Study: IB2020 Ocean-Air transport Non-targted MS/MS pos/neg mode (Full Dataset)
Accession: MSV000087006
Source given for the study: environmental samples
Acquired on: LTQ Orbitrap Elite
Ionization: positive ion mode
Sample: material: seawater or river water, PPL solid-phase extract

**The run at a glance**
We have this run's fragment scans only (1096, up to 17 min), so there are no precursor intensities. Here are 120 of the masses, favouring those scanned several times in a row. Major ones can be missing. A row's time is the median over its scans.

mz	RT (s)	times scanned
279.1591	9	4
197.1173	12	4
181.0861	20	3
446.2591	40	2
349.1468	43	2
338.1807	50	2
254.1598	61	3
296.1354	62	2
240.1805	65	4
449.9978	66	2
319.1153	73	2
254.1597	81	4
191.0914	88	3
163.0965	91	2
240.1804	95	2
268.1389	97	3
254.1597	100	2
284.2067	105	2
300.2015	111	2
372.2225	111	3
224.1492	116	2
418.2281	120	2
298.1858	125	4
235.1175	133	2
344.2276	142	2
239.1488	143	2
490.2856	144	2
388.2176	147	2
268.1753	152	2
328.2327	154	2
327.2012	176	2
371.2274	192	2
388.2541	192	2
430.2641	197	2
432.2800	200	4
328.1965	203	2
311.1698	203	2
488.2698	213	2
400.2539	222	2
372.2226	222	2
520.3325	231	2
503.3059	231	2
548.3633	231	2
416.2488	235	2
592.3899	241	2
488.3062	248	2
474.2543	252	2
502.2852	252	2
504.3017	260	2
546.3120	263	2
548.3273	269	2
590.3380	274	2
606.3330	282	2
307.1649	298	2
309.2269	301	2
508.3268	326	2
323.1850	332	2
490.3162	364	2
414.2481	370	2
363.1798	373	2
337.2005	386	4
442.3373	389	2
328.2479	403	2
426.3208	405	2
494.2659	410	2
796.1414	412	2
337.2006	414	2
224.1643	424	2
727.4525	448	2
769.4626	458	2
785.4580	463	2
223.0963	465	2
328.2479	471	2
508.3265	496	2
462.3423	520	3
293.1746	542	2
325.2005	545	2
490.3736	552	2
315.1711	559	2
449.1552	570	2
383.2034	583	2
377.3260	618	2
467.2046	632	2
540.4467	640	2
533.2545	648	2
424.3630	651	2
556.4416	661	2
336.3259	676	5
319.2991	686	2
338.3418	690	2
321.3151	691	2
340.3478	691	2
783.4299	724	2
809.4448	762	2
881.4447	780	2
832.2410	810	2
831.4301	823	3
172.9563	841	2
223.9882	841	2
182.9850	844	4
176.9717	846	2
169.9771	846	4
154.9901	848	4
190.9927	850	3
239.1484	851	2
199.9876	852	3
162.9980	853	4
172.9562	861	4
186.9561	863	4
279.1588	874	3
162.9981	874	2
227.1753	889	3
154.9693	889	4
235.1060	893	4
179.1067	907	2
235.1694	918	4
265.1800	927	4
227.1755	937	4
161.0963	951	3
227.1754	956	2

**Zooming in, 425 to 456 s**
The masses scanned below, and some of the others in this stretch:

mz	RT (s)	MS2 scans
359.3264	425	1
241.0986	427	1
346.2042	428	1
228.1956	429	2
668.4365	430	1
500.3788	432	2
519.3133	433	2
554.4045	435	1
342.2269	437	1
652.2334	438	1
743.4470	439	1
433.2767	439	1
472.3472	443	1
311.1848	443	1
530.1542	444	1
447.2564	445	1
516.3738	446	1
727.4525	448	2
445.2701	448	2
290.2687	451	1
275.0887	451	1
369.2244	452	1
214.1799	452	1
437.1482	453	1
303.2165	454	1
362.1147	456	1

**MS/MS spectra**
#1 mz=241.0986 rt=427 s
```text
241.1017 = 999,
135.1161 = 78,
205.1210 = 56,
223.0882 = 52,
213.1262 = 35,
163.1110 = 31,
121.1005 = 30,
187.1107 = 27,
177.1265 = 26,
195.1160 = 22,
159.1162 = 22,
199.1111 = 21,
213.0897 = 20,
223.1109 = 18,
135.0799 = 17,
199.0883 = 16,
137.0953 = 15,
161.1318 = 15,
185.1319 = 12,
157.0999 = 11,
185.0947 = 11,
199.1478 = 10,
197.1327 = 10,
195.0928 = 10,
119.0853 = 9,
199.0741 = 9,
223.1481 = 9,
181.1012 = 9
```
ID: Precursor loses H2O to 223.0882, HCl to 205.1210, C2H2O to 199.0883, HPO3 to 161.1318. By mass alone: 163.1110 C11H15O+, 161.1318 C12H17+, 159.1162 C12H15+, 137.0953 C9H13O+, 135.1161 C10H15+, 135.0799 C9H11O+, 121.1005 C9H13+, 119.0853 C9H11+.

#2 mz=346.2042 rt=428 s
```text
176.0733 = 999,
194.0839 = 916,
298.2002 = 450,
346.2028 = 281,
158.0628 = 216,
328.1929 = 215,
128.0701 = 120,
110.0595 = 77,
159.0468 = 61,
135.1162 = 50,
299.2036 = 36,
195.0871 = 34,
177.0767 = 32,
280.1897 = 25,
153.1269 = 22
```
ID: Best ion formula, uncertain: C17H32NO4S+.
Peaks: 110.0595 = C6H8NO+ | 128.0701 = C6H10NO2+ | 135.1162 = C10H15+ | 158.0628 = C7H12NOS+ | 159.0468 = C7H11O2S+ | 176.0733 = C7H14NO2S+ | 194.0839 = C7H16NO3S+ | 298.2002 = C16H28NO4+ | 328.1929 = C17H30NO3S+ | 346.2028 = precursor

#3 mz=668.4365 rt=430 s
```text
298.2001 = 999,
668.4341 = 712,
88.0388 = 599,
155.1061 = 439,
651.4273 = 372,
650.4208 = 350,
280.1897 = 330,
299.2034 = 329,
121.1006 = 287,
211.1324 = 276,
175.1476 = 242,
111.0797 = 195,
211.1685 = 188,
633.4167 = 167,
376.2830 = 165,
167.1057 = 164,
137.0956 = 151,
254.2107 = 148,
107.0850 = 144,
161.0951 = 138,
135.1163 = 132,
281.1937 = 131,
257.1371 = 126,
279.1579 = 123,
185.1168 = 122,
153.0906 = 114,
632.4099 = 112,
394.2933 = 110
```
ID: The ion is C36H62NO10+.
Peaks: 88.0388 = C3H6NO2+ | 107.0850 = C8H11+ | 111.0797 = C7H11O+ | 121.1006 = C9H13+ | 135.1163 = C10H15+ | 137.0956 = C9H13O+ | 153.0906 = C9H13O2+ | 155.1061 = C9H15O2+ | 161.0951 = C11H13O+ | 167.1057 = C10H15O2+ | 175.1476 = C13H19+ | 185.1168 = C10H17O3+ | 211.1324 = C12H19O3+ | 211.1685 = C13H23O2+ | 254.2107 = C15H28NO2+ | 257.1371 = C13H21O5+ | 279.1579 = C16H23O4+ | 280.1897 = C16H26NO3+ | 298.2001 = C16H28NO4+ | 376.2830 = C23H38NO3+ | 394.2933 = C23H40NO4+ | 668.4341 = precursor

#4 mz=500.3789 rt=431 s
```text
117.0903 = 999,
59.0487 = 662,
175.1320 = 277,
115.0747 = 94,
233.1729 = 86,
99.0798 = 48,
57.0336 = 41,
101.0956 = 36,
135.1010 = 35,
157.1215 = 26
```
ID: Likely PPG (8), CC(O)COC(C)COC(C)COC(C)COC(C)COC(C)COC(C)COC(C)CO (C24H50O9, [M+NH4]+). Class: Organooxygen compounds.
Candidates for C24H50O9 [M+NH4]+, with the chance of each: PPG (8), CC(O)COC(C)COC(C)COC(C)COC(C)COC(C)COC(C)COC(C)CO (0.71) | CC(O)COC(C)COC(C)COC(C)COCC(C)OCC(C)OCC(C)OCC(C)O (0.06) | not listed (0.23)
Peaks: 57.0336 = C3H5O+ | 59.0487 = C3H7O+ | 99.0798 = C6H11O+ | 115.0747 = C6H11O2+ | 117.0903 = C6H13O2+ | 175.1320 = C9H19O3+ | 233.1729 = C12H25O4+

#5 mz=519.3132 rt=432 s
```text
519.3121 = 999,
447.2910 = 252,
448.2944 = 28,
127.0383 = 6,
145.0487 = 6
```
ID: Likely formula C24H48O10 ([M+Na]+, ion C24H48NaO10+).
Candidates for C24H48O10 [M+Na]+, with the chance of each: CCCCCCCOCCOCCOCCOCCOCCOCCOCCOCCC(=O)O (0.49) | not listed (0.51)
Peaks: 447.2910 = C21H44NaO8+ | 519.3121 = precursor

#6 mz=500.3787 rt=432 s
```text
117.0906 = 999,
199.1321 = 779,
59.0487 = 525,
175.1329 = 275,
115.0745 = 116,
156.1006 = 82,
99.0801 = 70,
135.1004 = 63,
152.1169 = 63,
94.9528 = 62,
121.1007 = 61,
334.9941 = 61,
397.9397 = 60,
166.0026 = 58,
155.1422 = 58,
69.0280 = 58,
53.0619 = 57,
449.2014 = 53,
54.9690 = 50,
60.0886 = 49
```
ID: Likely PPG (8), CC(O)COC(C)COC(C)COC(C)COC(C)COC(C)COC(C)COC(C)CO (C24H50O9, [M+NH4]+). Class: Organooxygen compounds.
Candidates for C24H50O9 [M+NH4]+, with the chance of each: PPG (8), CC(O)COC(C)COC(C)COC(C)COC(C)COC(C)COC(C)COC(C)CO (0.76) | CC(O)COC(C)COC(C)COC(C)COCC(C)OCC(C)OCC(C)OCC(C)O (0.04) | not listed (0.20)
Peaks: 59.0487 = C3H7O+ | 99.0801 = C6H11O+ | 115.0745 = C6H11O2+ | 117.0906 = C6H13O2+ | 121.1007 = C9H13+ | 135.1004 = C6H15O3+ | 155.1422 = C10H19O+ | 156.1006 = C8H14NO2+ | 175.1329 = C9H19O3+ | 199.1321 = C11H19O3+

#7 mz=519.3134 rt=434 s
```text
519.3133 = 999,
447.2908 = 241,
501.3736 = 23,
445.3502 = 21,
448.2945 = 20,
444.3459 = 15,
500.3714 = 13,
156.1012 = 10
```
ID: Tentatively CCCCCCCOCCOCCOCCOCCOCCOCCOCCOCCC(=O)O (C24H48O10, [M+Na]+).
Candidates for C24H48O10 [M+Na]+, with the chance of each: CCCCCCCOCCOCCOCCOCCOCCOCCOCCOCCC(=O)O (0.67) | CC(O)COC(C)COC(C)COC(C)COC(C)COC(C)COC(C)COCCC(=O)O (0.05) | not listed (0.28)
Peaks: 447.2908 = C21H44NaO8+ | 519.3133 = precursor

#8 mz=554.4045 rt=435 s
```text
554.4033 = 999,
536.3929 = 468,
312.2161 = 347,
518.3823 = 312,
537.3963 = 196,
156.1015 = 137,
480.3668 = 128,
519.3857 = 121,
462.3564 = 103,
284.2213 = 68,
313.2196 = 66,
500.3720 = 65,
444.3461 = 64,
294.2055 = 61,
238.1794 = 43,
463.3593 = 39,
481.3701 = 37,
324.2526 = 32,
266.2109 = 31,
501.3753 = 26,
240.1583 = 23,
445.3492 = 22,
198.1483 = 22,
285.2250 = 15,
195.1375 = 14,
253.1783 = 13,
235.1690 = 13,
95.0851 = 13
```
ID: Likely formula C31H55NO7 ([M+H]+, ion C31H56NO7+).
Peaks: 156.1015 = C8H14NO2+ | 198.1483 = C11H20NO2+ | 238.1794 = C14H24NO2+ | 240.1583 = C13H22NO3+ | 266.2109 = C16H28NO2+ | 284.2213 = C16H30NO3+ | 294.2055 = C17H28NO3+ | 312.2161 = C17H30NO4+ | 324.2526 = C19H34NO3+ | 444.3461 = C28H46NO3+ | 462.3564 = C28H48NO4+ | 480.3668 = C28H50NO5+ | 500.3720 = C31H50NO4+ | 518.3823 = C31H52NO5+ | 536.3929 = C31H54NO6+ | 554.4033 = precursor

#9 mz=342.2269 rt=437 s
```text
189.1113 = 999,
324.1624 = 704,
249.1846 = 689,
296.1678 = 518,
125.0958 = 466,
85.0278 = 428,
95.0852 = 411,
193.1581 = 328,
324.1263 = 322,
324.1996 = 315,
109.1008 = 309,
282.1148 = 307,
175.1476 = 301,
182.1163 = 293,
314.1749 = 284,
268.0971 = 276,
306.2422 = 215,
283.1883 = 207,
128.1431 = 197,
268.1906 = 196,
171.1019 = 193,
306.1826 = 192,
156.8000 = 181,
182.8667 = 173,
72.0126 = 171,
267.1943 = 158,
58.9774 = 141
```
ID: Best ion formula, uncertain: C18H32NO5+. A better scan would help confirm this.
Peaks: 85.0278 = C4H5O2+ | 95.0852 = C7H11+ | 109.1008 = C8H13+ | 125.0958 = C8H13O+ | 128.1431 = C8H18N+ | 175.1476 = C13H19+ | 182.1163 = C10H16NO2+ | 189.1113 = C9H17O4+ | 193.1581 = C13H21O+ | 249.1846 = C16H25O2+ | 267.1943 = C16H27O3+ | 283.1883 = C16H27O4+

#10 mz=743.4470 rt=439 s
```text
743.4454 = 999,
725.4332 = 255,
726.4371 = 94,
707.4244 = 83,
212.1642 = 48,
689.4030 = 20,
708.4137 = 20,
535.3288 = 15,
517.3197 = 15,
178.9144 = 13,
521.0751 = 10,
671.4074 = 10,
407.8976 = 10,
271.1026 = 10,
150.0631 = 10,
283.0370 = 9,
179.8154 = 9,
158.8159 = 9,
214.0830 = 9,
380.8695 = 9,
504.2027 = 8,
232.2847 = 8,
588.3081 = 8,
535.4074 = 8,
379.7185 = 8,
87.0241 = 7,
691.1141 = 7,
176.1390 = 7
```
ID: Best ion formula, uncertain: C41H63N2O10+.
Peaks: 212.1642 = C12H22NO2+ | 707.4244 = C41H59N2O8+ | 725.4332 = C41H61N2O9+ | 743.4454 = precursor

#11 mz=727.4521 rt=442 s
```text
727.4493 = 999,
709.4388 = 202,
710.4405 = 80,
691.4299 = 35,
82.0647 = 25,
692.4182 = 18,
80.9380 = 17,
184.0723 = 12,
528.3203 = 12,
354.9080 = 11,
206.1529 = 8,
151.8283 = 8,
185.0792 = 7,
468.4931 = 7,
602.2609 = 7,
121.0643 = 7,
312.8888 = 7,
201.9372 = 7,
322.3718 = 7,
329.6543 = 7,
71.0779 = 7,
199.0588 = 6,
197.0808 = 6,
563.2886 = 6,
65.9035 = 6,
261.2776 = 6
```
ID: Likely formula C41H62N2O9 ([M+H]+, ion C41H63N2O9+).
Peaks: 82.0647 = C5H8N+ | 206.1529 = C13H20NO+ | 691.4299 = C41H59N2O7+ | 709.4388 = C41H61N2O8+ | 727.4493 = precursor

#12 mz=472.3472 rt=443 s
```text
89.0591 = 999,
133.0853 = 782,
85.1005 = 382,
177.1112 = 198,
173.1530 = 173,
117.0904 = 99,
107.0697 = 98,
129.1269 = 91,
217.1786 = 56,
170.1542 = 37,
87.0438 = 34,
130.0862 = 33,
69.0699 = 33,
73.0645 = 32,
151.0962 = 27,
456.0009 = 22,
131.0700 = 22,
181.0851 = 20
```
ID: Tentatively CCCCCCOCCOCCOCCOCCOCCOCCOCCOCCO (C22H46O9, [M+NH4]+). Class: Organooxygen compounds.
Candidates for C22H46O9 [M+NH4]+, with the chance of each: CCCCCCOCCOCCOCCOCCOCCOCCOCCOCCO (0.59) | CCC(C)CCOCCOCCOCCOCCOCCOCCOCCOCCO (0.08) | not listed (0.33)
Peaks: 85.1005 = C6H13+ | 89.0591 = C4H9O2+ | 107.0697 = C4H11O3+ | 117.0904 = C6H13O2+ | 129.1269 = C8H17O+ | 133.0853 = C6H13O3+ | 173.1530 = C10H21O2+ | 177.1112 = C8H17O4+ | 217.1786 = C12H25O3+

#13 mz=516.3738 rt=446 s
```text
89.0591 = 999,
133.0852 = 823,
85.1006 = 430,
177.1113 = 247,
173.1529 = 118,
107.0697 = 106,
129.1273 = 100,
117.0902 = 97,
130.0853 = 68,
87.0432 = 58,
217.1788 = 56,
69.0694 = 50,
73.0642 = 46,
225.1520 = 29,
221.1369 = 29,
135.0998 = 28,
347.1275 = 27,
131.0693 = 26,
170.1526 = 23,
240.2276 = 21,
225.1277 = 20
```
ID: The ion is C24H54NO10+. Class: Organooxygen compounds.
Peaks: 69.0694 = C5H9+ | 73.0642 = C4H9O+ | 85.1006 = C6H13+ | 87.0432 = C4H7O2+ | 89.0591 = C4H9O2+ | 107.0697 = C4H11O3+ | 117.0902 = C6H13O2+ | 129.1273 = C8H17O+ | 133.0852 = C6H13O3+ | 173.1529 = C10H21O2+ | 177.1113 = C8H17O4+ | 217.1788 = C12H25O3+

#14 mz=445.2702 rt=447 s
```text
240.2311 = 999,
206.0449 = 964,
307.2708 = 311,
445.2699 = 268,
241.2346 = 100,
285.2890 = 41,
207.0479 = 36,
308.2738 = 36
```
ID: [M+Na]+ of C20H42N2O5S; probably CCCCCCCCCCCC(=O)NCCC[N+](C)(C)CC(O)CS(=O)(=O)[O-] or a near isomer. Class: Fatty Acyls.
Peaks: 206.0449 = C5H13NNaO4S+ | 240.2311 = C15H30NO+ | 285.2890 = C17H37N2O+ | 307.2708 = C17H36N2NaO+ | 445.2699 = precursor

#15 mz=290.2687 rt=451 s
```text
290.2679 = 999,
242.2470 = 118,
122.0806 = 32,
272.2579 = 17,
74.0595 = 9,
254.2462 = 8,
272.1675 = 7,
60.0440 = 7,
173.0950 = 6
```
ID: [M+H]+ of C16H35NO3; a weak lead is N,N-bis(2-hydroxyethyl)dodecan-1-amine oxide, CCCCCCCCCCCC[N+]([O-])(CCO)CCO or something close to it. Class: Organonitrogen compounds.
Peaks: 60.0440 = C2H6NO+ | 74.0595 = C3H8NO+ | 122.0806 = C4H12NO3+ | 242.2470 = C15H32NO+ | 254.2462 = C16H32NO+ | 272.2579 = C16H34NO2+ | 290.2679 = precursor

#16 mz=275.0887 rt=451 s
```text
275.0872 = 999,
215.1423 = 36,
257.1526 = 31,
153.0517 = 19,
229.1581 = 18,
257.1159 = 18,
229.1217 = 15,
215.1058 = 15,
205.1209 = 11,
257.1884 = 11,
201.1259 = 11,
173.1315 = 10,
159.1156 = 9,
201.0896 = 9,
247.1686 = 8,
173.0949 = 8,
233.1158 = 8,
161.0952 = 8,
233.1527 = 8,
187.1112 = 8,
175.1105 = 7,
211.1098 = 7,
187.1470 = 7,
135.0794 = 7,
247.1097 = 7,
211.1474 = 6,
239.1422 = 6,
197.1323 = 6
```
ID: By mass alone: 173.0949 C12H13O+, 135.0794 C9H11O+.

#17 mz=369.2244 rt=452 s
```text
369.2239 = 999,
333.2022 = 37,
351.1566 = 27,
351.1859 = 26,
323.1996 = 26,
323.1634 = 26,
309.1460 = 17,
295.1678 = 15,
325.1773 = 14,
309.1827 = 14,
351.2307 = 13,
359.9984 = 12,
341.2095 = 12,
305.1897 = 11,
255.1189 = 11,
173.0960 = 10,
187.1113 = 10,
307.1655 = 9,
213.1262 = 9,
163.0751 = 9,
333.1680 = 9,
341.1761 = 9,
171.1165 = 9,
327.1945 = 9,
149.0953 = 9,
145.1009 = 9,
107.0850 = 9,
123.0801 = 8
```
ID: Best ion formula, uncertain: C18H34NaO6+. A better scan would help confirm this.

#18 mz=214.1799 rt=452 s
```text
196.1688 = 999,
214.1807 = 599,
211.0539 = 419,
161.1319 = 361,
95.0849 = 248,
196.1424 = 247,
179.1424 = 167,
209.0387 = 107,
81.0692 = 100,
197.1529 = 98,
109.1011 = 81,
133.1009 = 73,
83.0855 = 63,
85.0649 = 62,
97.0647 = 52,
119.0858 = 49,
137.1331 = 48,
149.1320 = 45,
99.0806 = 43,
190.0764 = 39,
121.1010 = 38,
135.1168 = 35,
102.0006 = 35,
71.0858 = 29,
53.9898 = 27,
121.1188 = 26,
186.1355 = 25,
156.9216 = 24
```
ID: The ion is C12H24NO2+.
Candidates for C12H23NO2 [M+H]+, with the chance of each: 12-aminododec-5-enoic acid, NCCCCCCC=CCCCC(=O)O (0.36) | not listed (0.64)
Peaks: 81.0692 = C6H9+ | 83.0855 = C6H11+ | 85.0649 = C5H9O+ | 95.0849 = C7H11+ | 97.0647 = C6H9O+ | 99.0806 = C6H11O+ | 109.1011 = C8H13+ | 119.0858 = C9H11+ | 133.1009 = C10H13+ | 149.1320 = C11H17+ | 161.1319 = C12H17+ | 179.1424 = C12H19O+ | 196.1688 = C12H22NO+ | 197.1529 = C12H21O2+ | 214.1807 = precursor

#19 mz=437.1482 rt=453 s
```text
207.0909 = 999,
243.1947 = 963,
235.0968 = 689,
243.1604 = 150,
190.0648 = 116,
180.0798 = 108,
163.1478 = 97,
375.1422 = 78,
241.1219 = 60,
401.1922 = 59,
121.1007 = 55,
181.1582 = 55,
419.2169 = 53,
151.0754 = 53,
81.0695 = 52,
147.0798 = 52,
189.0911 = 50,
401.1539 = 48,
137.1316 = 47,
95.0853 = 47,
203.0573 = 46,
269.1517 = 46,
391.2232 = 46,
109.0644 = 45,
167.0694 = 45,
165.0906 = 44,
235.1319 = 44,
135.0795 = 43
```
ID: [M+H]+ of C22H21ClN6O2: Losartan carboxylic acid, CCCCc1nc(Cl)c(C(=O)O)n1Cc1ccc(-c2ccccc2-c2nn[nH]n2)cc1, or an isomer much like it.
Candidates for C22H21ClN6O2 [M+H]+, with the chance of each: Losartan carboxylic acid, CCCCc1nc(Cl)c(C(=O)O)n1Cc1ccc(-c2ccccc2-c2nn[nH]n2)cc1 (0.33) | not listed (0.67)
Peaks: 81.0695 = C6H9+ | 95.0853 = C7H11+ | 109.0644 = C7H9O+ | 121.1007 = C9H13+ | 135.0795 = C9H11O+ | 137.1316 = C10H17+ | 147.0798 = C10H11O+ | 151.0754 = C9H11O2+ | 165.0906 = C10H13O2+ | 167.0694 = C4H12ClN4O+ | 180.0798 = C13H10N+ | 189.0911 = C12H13O2+ | 190.0648 = C14H8N+ | 203.0573 = C8H12ClN2O2+ | 207.0909 = C14H11N2+ | 235.0968 = C14H11N4+ | 241.1219 = C16H17O2+ | 269.1517 = C18H21O2+

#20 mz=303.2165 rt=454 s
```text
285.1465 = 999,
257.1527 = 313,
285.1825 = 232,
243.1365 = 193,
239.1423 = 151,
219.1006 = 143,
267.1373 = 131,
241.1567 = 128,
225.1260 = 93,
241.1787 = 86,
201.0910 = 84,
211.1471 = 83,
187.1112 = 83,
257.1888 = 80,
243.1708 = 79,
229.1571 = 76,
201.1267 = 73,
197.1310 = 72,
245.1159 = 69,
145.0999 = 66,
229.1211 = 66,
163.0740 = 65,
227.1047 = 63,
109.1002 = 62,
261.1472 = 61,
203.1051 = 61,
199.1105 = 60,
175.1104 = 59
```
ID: Best ion formula, uncertain: C16H31O5+. The call may need more than this one scan.

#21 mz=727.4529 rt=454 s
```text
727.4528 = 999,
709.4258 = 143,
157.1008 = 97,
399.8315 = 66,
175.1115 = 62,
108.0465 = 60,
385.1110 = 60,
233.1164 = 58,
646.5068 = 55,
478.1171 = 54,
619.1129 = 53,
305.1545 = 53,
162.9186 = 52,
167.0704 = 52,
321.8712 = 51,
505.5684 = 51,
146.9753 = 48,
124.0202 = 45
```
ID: Best ion formula, uncertain: C41H63N2O9+. A better scan would help confirm this.

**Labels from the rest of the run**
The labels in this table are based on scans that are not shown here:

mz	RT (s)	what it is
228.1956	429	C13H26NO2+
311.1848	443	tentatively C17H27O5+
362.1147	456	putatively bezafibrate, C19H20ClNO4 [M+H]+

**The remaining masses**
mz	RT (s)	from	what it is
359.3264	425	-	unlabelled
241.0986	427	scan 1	unlabelled
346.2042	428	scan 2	tentatively C17H32NO4S+
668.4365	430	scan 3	C36H62NO10+
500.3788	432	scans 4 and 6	likely PPG (8), C24H50O9 [M+NH4]+, usually a lab contaminant
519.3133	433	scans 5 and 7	tentatively CCCCCCCOCCOCCOCCOCCOCCOCCOCCOCCC(=O)O, C24H48O10 [M+Na]+, usually a lab contaminant
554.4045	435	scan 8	probably C31H55NO7 [M+H]+
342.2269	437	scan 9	tentatively C18H32NO5+
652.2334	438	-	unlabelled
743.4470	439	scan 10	tentatively C41H63N2O10+
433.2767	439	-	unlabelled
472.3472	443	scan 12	tentatively CCCCCCOCCOCCOCCOCCOCCOCCOCCOCCO, C22H46O9 [M+NH4]+, usually a lab contaminant
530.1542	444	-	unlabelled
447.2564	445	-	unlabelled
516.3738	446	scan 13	C24H54NO10+
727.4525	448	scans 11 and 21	probably C41H62N2O9 [M+H]+
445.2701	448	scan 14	likely CCCCCCCCCCCC(=O)NCCC[N+](C)(C)CC(O)CS(=O)(=O)[O-] or an isomer, C20H42N2O5S [M+Na]+, usually a lab contaminant
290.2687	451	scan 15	tentatively N,N-bis(2-hydroxyethyl)dodecan-1-amine oxide or an isomer, C16H35NO3 [M+H]+, usually a lab contaminant
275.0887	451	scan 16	unlabelled
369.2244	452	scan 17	tentatively C18H34NaO6+
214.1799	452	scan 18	C12H24NO2+
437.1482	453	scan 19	Losartan carboxylic acid or an isomer, C22H21ClN6O2 [M+H]+
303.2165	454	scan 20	tentatively C16H31O5+